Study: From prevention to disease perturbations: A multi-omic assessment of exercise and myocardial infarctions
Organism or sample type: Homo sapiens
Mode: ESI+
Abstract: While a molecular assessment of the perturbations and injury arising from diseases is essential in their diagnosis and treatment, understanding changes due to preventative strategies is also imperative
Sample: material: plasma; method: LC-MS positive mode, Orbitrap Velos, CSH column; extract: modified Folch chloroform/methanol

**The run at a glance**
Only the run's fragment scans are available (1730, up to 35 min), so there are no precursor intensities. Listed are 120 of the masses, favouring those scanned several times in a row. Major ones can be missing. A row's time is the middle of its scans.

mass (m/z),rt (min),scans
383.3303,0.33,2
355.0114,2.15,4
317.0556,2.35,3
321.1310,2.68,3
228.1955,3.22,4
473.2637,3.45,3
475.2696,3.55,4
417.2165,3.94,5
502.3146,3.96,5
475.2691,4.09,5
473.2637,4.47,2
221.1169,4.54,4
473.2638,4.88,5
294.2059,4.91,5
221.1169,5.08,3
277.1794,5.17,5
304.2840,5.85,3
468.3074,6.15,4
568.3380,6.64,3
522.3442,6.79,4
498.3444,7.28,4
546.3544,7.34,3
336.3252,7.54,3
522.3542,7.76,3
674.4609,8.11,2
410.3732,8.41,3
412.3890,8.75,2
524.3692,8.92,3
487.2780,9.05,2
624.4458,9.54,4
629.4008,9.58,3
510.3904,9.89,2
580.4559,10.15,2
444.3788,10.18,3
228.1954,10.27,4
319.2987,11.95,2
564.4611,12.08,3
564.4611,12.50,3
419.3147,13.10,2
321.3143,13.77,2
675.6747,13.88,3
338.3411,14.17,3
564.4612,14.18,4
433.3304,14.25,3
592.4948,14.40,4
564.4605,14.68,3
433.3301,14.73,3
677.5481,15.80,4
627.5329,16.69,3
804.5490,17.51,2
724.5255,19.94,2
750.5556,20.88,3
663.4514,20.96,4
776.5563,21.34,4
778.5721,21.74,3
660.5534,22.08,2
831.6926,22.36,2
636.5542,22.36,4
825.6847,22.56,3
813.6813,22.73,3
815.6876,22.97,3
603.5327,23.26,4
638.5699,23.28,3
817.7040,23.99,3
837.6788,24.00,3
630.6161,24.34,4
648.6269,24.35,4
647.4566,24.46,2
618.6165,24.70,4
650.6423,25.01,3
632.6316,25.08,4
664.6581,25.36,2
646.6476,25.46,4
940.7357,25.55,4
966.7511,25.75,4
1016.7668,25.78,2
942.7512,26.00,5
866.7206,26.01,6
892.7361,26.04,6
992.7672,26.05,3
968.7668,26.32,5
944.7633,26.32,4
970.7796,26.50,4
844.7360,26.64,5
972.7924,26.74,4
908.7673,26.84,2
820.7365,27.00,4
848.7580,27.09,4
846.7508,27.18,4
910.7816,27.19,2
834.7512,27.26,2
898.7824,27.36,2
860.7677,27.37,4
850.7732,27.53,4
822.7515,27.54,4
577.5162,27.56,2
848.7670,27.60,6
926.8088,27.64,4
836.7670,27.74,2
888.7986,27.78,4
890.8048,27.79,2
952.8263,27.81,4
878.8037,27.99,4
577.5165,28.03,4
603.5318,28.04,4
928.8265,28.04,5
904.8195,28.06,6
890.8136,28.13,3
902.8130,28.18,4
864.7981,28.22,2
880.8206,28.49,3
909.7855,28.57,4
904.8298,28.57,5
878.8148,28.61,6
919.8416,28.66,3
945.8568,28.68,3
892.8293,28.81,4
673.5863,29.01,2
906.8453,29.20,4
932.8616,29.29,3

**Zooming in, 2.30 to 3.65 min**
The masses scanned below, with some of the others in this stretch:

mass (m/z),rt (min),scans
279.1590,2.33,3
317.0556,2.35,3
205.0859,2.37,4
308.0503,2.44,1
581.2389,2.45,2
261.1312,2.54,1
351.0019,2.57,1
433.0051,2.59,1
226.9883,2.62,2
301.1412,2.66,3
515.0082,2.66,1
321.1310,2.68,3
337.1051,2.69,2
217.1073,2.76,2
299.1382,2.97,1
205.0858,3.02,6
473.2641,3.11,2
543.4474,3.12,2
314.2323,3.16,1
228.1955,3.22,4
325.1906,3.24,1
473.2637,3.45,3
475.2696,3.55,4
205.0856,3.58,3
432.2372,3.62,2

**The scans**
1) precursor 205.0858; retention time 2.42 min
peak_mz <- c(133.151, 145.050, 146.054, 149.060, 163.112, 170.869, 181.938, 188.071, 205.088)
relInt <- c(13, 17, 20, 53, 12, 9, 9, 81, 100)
Ion formula probably C12H13O3+. This scan alone may not settle the call.

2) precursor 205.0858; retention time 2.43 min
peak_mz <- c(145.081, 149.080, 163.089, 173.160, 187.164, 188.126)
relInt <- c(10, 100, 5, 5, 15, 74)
Ion formula probably C12H13O3+. This scan alone may not settle the call. Some main peaks are unassigned, so the spectrum may be mixed.

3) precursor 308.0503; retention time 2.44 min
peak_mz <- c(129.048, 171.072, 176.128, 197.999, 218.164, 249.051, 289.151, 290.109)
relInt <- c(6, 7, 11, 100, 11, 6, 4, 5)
The ion is C15H15ClNO2S+. This scan alone may not settle the call. Some main peaks are unassigned, so the spectrum may be mixed.

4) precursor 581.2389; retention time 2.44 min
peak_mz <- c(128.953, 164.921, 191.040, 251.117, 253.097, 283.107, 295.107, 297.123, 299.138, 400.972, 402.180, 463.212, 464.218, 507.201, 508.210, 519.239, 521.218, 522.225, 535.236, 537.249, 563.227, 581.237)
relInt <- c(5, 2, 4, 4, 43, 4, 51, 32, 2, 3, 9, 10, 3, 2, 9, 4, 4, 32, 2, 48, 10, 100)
Mass differences fit CO2 to 537.249. Ion C33H33N4O6+, likely [M+H]+ of C33H32N4O6; structure open. Likely class: Tetrapyrroles and derivatives.

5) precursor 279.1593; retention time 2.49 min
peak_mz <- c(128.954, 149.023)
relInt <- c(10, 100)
Ion formula probably C16H23O4+. This scan alone may not settle the call.

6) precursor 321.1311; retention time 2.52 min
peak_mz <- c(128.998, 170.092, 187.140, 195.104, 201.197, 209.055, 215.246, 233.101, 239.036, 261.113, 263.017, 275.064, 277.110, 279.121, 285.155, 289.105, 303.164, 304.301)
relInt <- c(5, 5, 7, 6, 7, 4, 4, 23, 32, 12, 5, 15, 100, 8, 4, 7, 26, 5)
Ion formula probably C17H21O6+. The call may need more than this one scan. Some main peaks are unassigned, so the spectrum may be mixed.

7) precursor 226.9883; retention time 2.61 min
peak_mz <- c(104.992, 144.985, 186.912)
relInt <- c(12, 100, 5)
Probably not a sample metabolite as such: salt cluster ion, C4H7O5Na4+.

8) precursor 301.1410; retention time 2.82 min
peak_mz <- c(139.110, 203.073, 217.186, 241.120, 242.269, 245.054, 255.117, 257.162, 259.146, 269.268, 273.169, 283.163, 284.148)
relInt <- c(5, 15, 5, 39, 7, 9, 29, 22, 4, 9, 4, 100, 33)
Mass differences fit C2H4O2 to 241.120. Ion formula probably C16H22NaO4+. Another ion of the same compound would help confirm this.

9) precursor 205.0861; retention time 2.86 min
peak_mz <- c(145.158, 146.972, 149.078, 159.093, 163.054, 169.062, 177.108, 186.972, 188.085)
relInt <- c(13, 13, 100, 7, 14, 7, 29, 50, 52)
Ion formula probably C12H13O3+. This scan alone may not settle the call. Some main peaks are unassigned, so the spectrum may be mixed.

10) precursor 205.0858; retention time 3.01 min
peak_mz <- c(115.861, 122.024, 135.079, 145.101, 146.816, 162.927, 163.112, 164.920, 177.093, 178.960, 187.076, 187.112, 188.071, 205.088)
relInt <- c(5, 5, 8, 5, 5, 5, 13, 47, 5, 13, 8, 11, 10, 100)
Mass differences fit H2O to 187.076. Fragments with one fitting formula: 145.101 C11H13+.

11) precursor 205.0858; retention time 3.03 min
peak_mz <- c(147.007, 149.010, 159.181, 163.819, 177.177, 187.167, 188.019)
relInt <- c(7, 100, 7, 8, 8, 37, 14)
Ion formula probably C12H13O3+. This scan alone may not settle the call. Some main peaks are unassigned, so the spectrum may be mixed.

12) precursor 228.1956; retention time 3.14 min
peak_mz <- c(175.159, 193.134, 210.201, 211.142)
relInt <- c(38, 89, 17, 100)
The ion is C13H26NO2+. This scan alone may not settle the call. Some main peaks are unassigned, so the spectrum may be mixed.

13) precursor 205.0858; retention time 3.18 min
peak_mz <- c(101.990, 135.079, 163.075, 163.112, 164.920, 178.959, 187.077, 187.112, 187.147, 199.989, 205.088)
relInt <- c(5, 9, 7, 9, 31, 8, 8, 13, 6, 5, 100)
Mass differences fit C2H2O to 163.075.

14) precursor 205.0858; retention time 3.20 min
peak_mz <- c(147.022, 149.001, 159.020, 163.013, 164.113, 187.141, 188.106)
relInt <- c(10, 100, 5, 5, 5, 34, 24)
Ion formula probably C12H13O3+. This scan alone may not settle the call. Some main peaks are unassigned, so the spectrum may be mixed.

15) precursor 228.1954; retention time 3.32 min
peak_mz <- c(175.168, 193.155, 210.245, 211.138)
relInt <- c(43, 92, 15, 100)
The ion is C13H26NO2+. This scan alone may not settle the call.

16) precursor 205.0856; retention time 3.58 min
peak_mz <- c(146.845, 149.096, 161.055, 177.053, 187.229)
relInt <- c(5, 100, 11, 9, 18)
Ion formula probably C12H13O3+. This scan alone may not settle the call.

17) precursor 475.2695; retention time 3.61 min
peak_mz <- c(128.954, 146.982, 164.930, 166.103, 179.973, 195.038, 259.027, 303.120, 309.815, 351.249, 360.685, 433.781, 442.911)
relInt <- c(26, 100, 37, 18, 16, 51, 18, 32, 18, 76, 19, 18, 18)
Ion formula probably C28H35N4O3+. This scan alone may not settle the call.

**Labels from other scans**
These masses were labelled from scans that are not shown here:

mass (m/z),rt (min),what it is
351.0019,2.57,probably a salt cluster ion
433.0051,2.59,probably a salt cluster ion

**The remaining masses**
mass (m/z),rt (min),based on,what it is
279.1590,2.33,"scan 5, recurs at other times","tentatively C16H23O4+ (perhaps background, or a peak's tail)"
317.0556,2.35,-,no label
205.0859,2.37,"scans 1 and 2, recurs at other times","tentatively C12H13O3+ (perhaps background, or a peak's tail)"
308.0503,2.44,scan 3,probably C15H15ClNO2S+ (the spectrum may be mixed)
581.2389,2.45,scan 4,probably C33H32N4O6 [M+H]+
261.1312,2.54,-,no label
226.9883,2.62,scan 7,probably a salt cluster ion
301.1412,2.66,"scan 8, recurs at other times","tentatively C16H22NaO4+ (perhaps background, or a peak's tail)"
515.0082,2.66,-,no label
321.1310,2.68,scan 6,tentatively C17H21O6+ (the spectrum may be mixed)
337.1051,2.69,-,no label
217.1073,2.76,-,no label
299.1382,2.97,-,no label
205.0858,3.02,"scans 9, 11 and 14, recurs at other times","tentatively C12H13O3+ (the spectrum may be mixed) (perhaps background, or a peak's tail)"
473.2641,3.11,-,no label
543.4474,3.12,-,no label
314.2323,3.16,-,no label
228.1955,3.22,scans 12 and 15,probably C13H26NO2+ (the spectrum may be mixed)
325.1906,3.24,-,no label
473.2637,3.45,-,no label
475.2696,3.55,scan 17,tentatively C28H35N4O3+
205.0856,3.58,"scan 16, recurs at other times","tentatively C12H13O3+ (perhaps background, or a peak's tail)"
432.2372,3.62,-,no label